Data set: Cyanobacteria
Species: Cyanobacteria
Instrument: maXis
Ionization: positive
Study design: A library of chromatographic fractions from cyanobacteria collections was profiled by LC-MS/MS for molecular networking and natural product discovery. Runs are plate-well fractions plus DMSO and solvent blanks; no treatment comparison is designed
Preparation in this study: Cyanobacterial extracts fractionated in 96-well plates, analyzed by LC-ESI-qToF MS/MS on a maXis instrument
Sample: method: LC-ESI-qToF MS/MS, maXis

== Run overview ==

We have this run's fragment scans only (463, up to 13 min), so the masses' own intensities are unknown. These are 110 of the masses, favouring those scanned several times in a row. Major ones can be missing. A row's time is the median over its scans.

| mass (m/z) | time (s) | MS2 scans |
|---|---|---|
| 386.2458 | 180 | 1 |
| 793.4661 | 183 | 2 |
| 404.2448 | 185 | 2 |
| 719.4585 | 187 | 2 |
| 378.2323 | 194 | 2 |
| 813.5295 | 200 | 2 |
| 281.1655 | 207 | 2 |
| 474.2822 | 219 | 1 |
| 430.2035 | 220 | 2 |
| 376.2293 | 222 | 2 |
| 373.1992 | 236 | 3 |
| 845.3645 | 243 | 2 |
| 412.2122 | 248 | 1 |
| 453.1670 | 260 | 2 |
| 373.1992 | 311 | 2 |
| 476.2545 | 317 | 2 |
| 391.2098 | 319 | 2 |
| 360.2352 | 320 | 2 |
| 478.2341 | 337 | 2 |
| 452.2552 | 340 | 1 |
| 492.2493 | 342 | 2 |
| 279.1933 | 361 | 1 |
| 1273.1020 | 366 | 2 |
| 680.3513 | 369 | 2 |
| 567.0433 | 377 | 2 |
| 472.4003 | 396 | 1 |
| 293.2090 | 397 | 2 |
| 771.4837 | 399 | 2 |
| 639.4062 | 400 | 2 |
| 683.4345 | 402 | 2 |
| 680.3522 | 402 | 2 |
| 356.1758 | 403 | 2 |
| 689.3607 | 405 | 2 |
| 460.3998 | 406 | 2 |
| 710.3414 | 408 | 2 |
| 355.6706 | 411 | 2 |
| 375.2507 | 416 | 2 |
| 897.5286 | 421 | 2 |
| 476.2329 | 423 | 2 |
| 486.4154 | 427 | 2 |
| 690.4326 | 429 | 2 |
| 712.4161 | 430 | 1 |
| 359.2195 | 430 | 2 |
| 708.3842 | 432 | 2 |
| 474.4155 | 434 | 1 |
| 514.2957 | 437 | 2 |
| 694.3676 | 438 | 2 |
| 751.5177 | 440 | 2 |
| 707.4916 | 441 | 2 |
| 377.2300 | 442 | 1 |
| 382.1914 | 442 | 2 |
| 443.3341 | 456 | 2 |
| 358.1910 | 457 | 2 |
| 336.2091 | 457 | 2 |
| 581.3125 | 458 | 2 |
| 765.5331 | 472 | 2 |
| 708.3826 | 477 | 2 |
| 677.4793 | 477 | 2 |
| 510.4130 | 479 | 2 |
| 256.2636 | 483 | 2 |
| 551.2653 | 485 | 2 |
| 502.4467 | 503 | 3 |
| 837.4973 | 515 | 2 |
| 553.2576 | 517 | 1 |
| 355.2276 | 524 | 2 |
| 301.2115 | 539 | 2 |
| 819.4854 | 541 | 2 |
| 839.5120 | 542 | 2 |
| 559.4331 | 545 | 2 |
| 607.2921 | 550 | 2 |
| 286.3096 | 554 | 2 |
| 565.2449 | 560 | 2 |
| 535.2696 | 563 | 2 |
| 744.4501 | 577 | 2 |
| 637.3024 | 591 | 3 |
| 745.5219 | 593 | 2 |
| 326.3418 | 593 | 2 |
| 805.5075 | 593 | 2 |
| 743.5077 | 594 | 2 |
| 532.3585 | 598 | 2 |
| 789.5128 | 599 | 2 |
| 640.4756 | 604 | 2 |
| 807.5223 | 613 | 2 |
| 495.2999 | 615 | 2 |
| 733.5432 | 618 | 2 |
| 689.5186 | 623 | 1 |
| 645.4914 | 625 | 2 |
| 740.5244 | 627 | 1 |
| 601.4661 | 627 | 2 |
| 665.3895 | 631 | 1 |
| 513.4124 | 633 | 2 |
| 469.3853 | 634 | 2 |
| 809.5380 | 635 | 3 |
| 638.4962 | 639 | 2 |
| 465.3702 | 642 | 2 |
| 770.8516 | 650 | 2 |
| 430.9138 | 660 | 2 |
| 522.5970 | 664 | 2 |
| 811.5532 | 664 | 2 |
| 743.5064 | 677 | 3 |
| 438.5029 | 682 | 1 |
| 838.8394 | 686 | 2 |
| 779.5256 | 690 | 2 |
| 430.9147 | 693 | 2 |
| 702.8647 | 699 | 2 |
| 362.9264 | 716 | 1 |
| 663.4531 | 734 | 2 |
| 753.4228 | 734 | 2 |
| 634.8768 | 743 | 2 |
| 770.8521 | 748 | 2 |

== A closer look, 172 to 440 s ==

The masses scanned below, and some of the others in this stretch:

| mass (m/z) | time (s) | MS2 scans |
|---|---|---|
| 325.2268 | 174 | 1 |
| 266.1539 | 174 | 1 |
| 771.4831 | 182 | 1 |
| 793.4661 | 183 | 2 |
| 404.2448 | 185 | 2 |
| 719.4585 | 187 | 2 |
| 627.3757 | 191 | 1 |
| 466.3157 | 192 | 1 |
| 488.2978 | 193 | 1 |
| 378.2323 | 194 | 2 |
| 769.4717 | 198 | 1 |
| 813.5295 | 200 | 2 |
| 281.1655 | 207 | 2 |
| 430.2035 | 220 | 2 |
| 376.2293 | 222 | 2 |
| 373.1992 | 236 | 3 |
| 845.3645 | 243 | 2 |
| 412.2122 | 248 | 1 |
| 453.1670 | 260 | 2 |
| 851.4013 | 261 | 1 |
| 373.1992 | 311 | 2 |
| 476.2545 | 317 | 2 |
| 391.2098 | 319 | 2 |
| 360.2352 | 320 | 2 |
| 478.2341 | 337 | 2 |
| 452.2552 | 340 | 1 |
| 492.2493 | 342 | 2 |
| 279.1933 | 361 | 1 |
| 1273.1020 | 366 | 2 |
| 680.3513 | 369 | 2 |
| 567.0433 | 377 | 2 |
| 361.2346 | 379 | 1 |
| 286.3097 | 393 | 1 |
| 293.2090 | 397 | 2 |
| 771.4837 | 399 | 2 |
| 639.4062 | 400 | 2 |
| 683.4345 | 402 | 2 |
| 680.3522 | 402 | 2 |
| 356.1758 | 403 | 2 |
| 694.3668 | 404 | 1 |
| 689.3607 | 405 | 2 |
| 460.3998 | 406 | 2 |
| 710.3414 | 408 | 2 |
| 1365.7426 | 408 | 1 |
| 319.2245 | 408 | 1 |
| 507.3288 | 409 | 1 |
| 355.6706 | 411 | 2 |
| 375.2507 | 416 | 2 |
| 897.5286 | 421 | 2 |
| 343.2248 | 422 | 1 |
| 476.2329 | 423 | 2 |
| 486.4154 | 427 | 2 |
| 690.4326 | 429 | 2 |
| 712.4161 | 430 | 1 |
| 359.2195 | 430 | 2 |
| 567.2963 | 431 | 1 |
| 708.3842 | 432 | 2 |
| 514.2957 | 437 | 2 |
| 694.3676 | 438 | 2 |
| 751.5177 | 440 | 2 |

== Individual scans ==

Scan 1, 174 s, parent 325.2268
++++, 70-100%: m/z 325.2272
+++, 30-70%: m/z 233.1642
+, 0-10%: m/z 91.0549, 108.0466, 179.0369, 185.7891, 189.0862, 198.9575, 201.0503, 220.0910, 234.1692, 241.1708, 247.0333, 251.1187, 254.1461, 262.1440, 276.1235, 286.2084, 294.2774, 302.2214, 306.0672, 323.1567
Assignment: [M]+ of C21H29N2O; best candidate, uncertain: Denatonium, CC[N+](CC)(CC(=O)Nc1c(C)cccc1C)Cc1ccccc1. Confidence 0.58.
Annotated peaks:
  m/z 91.0549 C7H7+
  m/z 233.1642 C14H21N2O+ (C7H8 lost)
  m/z 241.1708 C16H21N2+ (C5H8O lost)
  m/z 325.2272 C21H29N2O+ (precursor)
Possible structures (probability):
  Denatonium, CC[N+](CC)(CC(=O)Nc1c(C)cccc1C)Cc1ccccc1 as [M]+: 0.58
  Denatonium, CC[N+](CC)(CC([O-])=Nc1c(C)cccc1C)Cc1ccccc1 as [M+H]+: 0.04
  not listed: 0.38

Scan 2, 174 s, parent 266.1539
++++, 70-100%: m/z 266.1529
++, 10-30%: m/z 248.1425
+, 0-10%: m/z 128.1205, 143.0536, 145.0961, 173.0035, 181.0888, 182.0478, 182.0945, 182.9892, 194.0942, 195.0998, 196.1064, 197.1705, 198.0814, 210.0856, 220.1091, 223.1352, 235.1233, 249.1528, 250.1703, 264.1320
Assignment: Ion formula probably C18H20NO+.

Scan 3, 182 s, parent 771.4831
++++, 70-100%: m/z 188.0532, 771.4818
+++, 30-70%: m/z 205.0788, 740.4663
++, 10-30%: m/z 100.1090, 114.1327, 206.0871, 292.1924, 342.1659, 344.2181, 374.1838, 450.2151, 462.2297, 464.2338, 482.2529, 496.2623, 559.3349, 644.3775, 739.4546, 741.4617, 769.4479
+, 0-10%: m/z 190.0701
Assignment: Likely formula C41H66N6O6S ([M+H]+, ion C41H67N6O6S+). A better scan would help confirm this. Confidence 0.72.
Annotated peaks:
  m/z 205.0788 C11H13N2S+
  m/z 206.0871 C5H12N5O4+
  m/z 739.4546 C40H63N6O5S+ (CH4O lost)
  m/z 771.4818 C41H67N6O6S+ (precursor)
Possible structures for C41H66N6O6S [M+H]+ (probability):
  CCC(C)C(C(CC(=O)N1CCCC1C(OC)C(C)C(=O)NC(Cc1ccccc1)c1nccs1)OC)N(C)C(=O)C(NC(=O)C(NC)C(C)C)C(C)C: 0.28
  CCC(C)C(C(CC(=O)N1CCCC1C(OC)C(C)C(=O)NC(Cc1ccccc1)c1nccs1)OC)N(C)C(=O)C(NC(=O)C(C)(C)CNC)C(C)C: 0.03
  not listed: 0.69

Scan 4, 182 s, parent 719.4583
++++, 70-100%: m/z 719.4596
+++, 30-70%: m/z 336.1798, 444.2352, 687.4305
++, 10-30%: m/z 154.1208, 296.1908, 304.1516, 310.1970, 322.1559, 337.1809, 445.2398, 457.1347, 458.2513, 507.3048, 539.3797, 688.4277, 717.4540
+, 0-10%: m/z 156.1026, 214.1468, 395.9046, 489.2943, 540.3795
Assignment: Likely formula C38H62N4O9 ([M+H]+, ion C38H63N4O9+). A better scan would help confirm this. Confidence 0.83.
Annotated peaks:
  m/z 156.1026 C8H14NO2+
  m/z 310.1970 C12H28N3O6+
  m/z 687.4305 C37H59N4O8+ (CH4O lost)

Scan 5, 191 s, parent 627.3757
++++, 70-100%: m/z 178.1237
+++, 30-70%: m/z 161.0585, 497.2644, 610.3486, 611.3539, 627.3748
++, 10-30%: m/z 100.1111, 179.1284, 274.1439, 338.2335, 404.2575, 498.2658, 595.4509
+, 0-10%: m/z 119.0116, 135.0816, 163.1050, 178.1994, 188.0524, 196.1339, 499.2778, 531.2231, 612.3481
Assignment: Ion formula probably C34H51N4O7+. Confidence 0.61.
Annotated peaks:
  m/z 100.1111 C6H14N+
  m/z 135.0816 C9H11O+
  m/z 161.0585 C10H9O2+
  m/z 178.1237 C11H16NO+
  m/z 196.1339 C11H18NO2+
  m/z 274.1439 C16H20NO3+
  m/z 338.2335 C19H32NO4+
  m/z 499.2778 C28H39N2O6+
  m/z 610.3486 C34H48N3O7+ (NH3 lost)
  m/z 627.3748 C34H51N4O7+ (precursor)
Possible structures for C34H50N4O7 [M+H]+ (probability):
  COc1ccc(CC(OC(=O)C(Cc2ccc(OC)cc2)N(C)C)C(=O)N(C)C(C(=O)N(C)C(C(N)=O)C(C)C)C(C)C)cc1: 0.14
  not listed: 0.86

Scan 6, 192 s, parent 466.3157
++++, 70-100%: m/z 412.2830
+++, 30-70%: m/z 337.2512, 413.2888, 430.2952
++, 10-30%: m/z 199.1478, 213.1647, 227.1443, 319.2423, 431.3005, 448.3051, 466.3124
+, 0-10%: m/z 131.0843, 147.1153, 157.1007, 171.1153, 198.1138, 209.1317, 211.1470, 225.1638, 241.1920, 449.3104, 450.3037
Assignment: [M+H]+ of C26H43NO6, probably glycocholic acid, CC(CCC(=O)NCC(=O)O)C1CCC2C3C(O)CC4CC(O)CCC4(C)C3CC(O)C12C. Confidence 0.88.
Annotated peaks:
  m/z 131.0843 C10H11+
  m/z 147.1153 C11H15+
  m/z 157.1007 C12H13+
  m/z 171.1153 C13H15+
  m/z 198.1138 C10H16NO3+
  m/z 199.1478 C15H19+
  m/z 209.1317 C16H17+
  m/z 211.1470 C16H19+
  m/z 213.1647 C16H21+
  m/z 225.1638 C17H21+
  m/z 227.1443 C16H19O+
  m/z 319.2423 C24H31+
  m/z 337.2512 C24H33O+
  m/z 412.2830 C26H38NO3+ (3 H2O lost)
  m/z 430.2952 C26H40NO4+ (2 H2O lost)
  m/z 448.3051 C26H42NO5+ (H2O lost)
  m/z 466.3124 C26H44NO6+ (precursor)
Possible structures for C26H43NO6 [M+H]+ (probability):
  glycocholic acid, CC(CCC(=O)NCC(=O)O)C1CCC2C3C(O)CC4CC(O)CCC4(C)C3CC(O)C12C: 0.88
  not listed: 0.12

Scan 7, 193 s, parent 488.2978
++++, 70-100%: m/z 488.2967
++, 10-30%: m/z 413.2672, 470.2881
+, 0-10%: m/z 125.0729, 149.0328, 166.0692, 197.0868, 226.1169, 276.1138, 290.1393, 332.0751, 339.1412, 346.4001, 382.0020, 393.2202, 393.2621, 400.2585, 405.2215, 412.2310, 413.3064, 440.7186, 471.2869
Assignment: Appears at about the same time as scan 6, and the two masses fit one molecule, C26H43NO6, as [M+H]+ there and [M+Na]+ here. So this ion is probably C26H43NNaO6+.

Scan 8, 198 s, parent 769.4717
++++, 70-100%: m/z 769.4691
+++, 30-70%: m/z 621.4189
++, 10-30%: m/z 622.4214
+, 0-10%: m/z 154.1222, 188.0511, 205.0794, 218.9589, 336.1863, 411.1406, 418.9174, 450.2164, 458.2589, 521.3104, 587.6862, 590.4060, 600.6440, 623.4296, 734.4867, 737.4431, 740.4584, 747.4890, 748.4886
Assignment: [M+Na]+ of C40H66N4O9; probably Symplostatin 3, CCC(C)C(C(CC(=O)N1CCCC1C(OC)C(C)C(=O)OC(Cc1ccccc1)C(=O)O)OC)N(C)C(=O)C(NC(=O)C(C(C)C)N(C)C)C(C)C or a near isomer. Confidence 0.71.
Annotated peaks:
  m/z 154.1222 C9H16NO+
  m/z 737.4431 C39H62N4NaO8+ (CH4O lost)
  m/z 769.4691 C40H66N4NaO9+ (precursor)

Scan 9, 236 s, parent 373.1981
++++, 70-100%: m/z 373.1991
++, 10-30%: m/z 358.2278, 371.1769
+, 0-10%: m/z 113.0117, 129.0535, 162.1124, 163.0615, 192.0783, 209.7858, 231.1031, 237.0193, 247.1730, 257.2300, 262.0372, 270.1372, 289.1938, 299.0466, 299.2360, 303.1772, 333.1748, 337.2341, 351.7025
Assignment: Ion formula probably C20H30NaO5+. A better scan would help confirm this.

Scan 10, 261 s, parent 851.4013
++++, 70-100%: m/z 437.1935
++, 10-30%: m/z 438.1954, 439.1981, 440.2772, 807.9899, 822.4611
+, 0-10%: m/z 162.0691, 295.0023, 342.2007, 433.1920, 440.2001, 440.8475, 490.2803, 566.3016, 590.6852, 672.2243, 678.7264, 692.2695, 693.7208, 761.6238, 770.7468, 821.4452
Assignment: Ion formula probably C48H60NaO12+. A better scan would help confirm this. Confidence 0.77.

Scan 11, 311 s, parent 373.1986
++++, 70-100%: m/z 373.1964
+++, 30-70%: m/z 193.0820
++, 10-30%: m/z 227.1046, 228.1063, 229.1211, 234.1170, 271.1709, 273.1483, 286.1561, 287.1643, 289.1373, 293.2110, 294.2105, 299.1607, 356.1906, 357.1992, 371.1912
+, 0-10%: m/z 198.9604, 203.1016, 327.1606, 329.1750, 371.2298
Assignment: Ion formula probably C20H30NaO5+. A better scan would help confirm this. Confidence 0.69.
Annotated peaks:
  m/z 193.0820 C9H14NaO3+
  m/z 227.1046 C13H16NaO2+
  m/z 271.1709 C18H23O2+
  m/z 373.1964 C20H30NaO5+ (precursor)

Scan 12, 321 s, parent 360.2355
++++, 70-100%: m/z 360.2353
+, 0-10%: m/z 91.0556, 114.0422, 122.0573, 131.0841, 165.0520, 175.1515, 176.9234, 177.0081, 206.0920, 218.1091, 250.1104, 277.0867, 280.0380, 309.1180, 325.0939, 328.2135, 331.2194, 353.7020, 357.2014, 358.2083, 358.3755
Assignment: Ion formula probably C22H34NOS+. A better scan would help confirm this.

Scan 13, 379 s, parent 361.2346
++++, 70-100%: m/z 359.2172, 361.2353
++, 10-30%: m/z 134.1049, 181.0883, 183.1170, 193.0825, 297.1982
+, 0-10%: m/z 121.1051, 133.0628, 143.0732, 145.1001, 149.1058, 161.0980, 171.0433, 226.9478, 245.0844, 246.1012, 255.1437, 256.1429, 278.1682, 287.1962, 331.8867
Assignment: Ion formula probably C22H33O4+. A better scan would help confirm this.

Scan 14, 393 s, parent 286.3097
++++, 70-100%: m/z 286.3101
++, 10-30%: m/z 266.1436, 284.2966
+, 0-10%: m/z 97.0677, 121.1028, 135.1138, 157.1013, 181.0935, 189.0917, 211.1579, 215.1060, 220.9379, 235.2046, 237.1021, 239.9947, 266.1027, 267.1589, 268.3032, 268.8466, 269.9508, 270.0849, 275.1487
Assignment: Ion formula probably C18H40NO+. A better scan would help confirm this.

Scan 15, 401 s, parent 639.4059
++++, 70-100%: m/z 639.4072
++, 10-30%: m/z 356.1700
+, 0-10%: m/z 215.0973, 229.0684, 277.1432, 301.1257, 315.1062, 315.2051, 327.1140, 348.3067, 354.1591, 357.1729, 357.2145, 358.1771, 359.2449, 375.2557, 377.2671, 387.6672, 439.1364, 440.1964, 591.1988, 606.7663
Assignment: [M+Na]+ of C33H60O10; a weak lead is Nonoxynol-9, CCCCCCCCCc1ccc(OCCOCCOCCOCCOCCOCCOCCOCCOCCO)cc1 or something close to it. This ion alone may not settle the call. Confidence 0.65.
Annotated peaks:
  m/z 357.2145 C15H33O9+
  m/z 359.2449 C19H35O6+
  m/z 639.4072 C33H60NaO10+ (precursor)

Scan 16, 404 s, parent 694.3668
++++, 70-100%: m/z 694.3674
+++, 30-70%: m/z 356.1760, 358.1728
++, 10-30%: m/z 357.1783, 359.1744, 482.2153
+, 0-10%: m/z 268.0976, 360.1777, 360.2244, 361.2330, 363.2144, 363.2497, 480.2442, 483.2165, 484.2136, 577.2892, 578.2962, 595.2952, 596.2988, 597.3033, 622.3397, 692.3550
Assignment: [M+Na]+ of C36H53N3O9; a weak lead is palmyramide A, CCCC1OC(=O)C(C(C)C)N=C(O)C(C(C)C)N(C)C(=O)C2CCCN2C(=O)C(Cc2ccccc2)OC(=O)C(C)OC(=O)C1(C)C or something close to it. A better scan would help confirm this. Confidence 0.65.
Possible structures for C36H53N3O9 [M+Na]+ (probability):
  palmyramide A, CCCC1OC(=O)C(C(C)C)N=C(O)C(C(C)C)N(C)C(=O)C2CCCN2C(=O)C(Cc2ccccc2)OC(=O)C(C)OC(=O)C1(C)C: 0.27
  not listed: 0.73

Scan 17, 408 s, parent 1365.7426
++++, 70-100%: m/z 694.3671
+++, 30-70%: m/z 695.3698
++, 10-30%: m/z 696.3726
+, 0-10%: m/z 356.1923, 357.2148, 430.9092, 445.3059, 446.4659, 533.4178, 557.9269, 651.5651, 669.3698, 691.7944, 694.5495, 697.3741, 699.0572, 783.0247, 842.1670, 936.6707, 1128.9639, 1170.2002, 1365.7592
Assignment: Elutes with scan 16, and together they fit one molecule, C36H53N3O9, as [M+Na]+ there and [2M+Na]+ here. That would make the ion C72H106N6NaO18+.

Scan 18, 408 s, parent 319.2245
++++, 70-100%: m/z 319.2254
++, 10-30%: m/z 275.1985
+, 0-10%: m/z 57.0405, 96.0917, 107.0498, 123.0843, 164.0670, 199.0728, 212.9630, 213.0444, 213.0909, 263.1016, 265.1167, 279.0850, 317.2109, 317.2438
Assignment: Ion formula probably C20H31O3+. A better scan would help confirm this.

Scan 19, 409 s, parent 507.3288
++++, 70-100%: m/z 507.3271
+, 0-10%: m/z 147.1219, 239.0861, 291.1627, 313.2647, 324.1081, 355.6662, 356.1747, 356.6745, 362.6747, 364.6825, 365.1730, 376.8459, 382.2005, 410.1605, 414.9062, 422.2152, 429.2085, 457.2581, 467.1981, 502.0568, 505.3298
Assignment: Ion formula probably C27H48NaO7+. This ion alone may not settle the call.

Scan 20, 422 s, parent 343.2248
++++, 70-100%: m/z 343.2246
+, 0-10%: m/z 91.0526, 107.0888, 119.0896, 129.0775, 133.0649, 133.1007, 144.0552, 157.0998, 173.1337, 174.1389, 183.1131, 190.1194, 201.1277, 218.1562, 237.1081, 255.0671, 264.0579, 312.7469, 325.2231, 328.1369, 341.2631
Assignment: Ion formula probably C20H32NaO3+. This ion alone may not settle the call.

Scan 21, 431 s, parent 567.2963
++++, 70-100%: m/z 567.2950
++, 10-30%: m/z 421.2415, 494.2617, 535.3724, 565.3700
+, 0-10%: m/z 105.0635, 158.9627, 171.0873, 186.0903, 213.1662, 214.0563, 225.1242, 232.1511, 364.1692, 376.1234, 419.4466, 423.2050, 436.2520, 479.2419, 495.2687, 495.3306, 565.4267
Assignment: Likely formula C34H38N4O4 ([M+H]+, ion C34H39N4O4+). Confidence 0.75. Likely class: Tetrapyrroles and derivatives. A better scan would help confirm this.
Annotated peaks:
  m/z 171.0873 C6H11N4O2+
  m/z 186.0903 C12H12NO+
  m/z 213.1662 C16H21+
  m/z 225.1242 C11H17N2O3+
  m/z 421.2415 C28H29N4+
  m/z 479.2419 C30H31N4O2+ (C4H8O2 lost)
  m/z 495.2687 C32H35N2O3+ (C2H4N2O lost)
  m/z 567.2950 C34H39N4O4+ (precursor)

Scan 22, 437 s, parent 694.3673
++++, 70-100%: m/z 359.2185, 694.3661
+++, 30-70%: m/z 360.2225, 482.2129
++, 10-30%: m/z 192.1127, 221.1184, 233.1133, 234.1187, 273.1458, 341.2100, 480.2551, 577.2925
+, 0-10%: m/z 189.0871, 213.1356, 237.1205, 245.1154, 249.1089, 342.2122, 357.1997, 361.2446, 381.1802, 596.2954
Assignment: [M+Na]+ of C36H53N3O9; a weak lead is palmyramide A, CCCC1OC(=O)C(C(C)C)N=C(O)C(C(C)C)N(C)C(=O)C2CCCN2C(=O)C(Cc2ccccc2)OC(=O)C(C)OC(=O)C1(C)C or something close to it. A better scan would help confirm this. Confidence 0.68.
Annotated peaks:
  m/z 213.1356 C12H18N2Na+
  m/z 221.1184 C13H17O3+
  m/z 234.1187 C10H17N3NaO2+
  m/z 694.3661 C36H53N3NaO9+ (precursor)
Possible structures for C36H53N3O9 [M+Na]+ (probability):
  palmyramide A, CCCC1OC(=O)C(C(C)C)N=C(O)C(C(C)C)N(C)C(=O)C2CCCN2C(=O)C(Cc2ccccc2)OC(=O)C(C)OC(=O)C1(C)C: 0.27
  not listed: 0.73

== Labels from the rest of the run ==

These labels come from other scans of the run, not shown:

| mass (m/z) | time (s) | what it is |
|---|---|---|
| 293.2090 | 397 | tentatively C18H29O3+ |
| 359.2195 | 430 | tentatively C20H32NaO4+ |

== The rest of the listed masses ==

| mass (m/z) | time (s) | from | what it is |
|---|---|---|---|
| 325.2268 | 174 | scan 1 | tentatively Denatonium, C21H29N2O [M]+, usually a lab contaminant |
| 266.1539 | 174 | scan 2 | tentatively C18H20NO+ |
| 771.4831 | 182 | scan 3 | probably C41H66N6O6S [M+H]+ |
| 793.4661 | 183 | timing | probably [M+Na]+ of the molecule that gives 771.4831 (C41H66N6O6S) |
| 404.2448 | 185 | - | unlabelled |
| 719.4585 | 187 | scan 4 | probably C38H62N4O9 [M+H]+ |
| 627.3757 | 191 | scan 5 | tentatively C34H51N4O7+ |
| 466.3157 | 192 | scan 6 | likely glycocholic acid, C26H43NO6 [M+H]+ |
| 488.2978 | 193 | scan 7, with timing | probably [M+Na]+ of the molecule that gives 466.3157 (likely glycocholic acid) |
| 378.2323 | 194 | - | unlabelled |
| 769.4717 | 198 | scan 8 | likely Symplostatin 3 or an isomer, C40H66N4O9 [M+Na]+ |
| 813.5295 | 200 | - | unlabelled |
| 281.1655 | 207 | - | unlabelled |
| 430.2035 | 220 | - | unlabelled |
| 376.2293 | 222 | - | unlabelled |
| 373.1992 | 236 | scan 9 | tentatively C20H30NaO5+ |
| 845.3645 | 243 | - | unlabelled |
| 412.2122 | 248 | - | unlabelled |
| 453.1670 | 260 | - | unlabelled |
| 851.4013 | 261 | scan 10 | tentatively C48H60NaO12+ |
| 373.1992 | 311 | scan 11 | tentatively C20H30NaO5+ |
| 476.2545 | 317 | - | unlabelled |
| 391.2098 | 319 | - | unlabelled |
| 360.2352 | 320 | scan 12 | tentatively C22H34NOS+ |
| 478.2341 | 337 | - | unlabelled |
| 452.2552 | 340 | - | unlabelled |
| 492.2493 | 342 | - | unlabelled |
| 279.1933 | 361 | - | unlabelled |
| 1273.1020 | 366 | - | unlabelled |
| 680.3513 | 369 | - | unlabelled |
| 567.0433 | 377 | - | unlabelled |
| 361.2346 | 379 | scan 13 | tentatively C22H33O4+ |
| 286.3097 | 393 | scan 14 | tentatively C18H40NO+ |
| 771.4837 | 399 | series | likely an ethoxylated polymer, one of a series 44.026 Da apart in neutral mass |
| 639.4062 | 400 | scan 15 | tentatively Nonoxynol-9 or an isomer, C33H60O10 [M+Na]+, usually a lab contaminant |
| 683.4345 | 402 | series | likely an ethoxylated polymer, one of a series 44.026 Da apart in neutral mass |
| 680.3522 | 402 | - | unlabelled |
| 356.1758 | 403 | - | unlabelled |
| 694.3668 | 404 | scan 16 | tentatively palmyramide A or an isomer, C36H53N3O9 [M+Na]+ |
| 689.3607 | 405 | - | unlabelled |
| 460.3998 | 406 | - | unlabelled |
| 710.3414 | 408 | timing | probably [M+K]+ of the molecule that gives 694.3668 (tentatively palmyramide A or an isomer) |
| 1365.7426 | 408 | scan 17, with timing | probably [2M+Na]+ of the molecule that gives 694.3668 (tentatively palmyramide A or an isomer) |
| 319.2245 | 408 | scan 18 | tentatively C20H31O3+ |
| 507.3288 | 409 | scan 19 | tentatively C27H48NaO7+, in a PEG-type series, so probably a contaminant |
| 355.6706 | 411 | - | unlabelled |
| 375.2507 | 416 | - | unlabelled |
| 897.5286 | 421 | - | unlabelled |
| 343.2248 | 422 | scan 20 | tentatively C20H32NaO3+ |
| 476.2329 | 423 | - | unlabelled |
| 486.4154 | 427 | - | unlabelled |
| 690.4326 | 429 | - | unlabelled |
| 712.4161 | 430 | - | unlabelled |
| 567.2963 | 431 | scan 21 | probably C34H38N4O4 [M+H]+ |
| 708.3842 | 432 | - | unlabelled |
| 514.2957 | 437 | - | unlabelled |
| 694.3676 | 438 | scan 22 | tentatively palmyramide A or an isomer, C36H53N3O9 [M+Na]+ |
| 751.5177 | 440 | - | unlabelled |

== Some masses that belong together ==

- At 182 s, 2 masses probably come from one molecule, C41H66N6O6S: 771.4831 [M+H]+ and 793.4661 [M+Na]+.
- At 192 s, 2 masses probably come from one molecule, likely glycocholic acid (C26H43NO6): 466.3157 [M+H]+ and 488.2978 [M+Na]+.
- At 404 s, 3 masses probably come from one molecule, tentatively palmyramide A or an isomer (C36H53N3O9): 694.3668 [M+Na]+, 710.3414 [M+K]+ and 1365.7426 [2M+Na]+.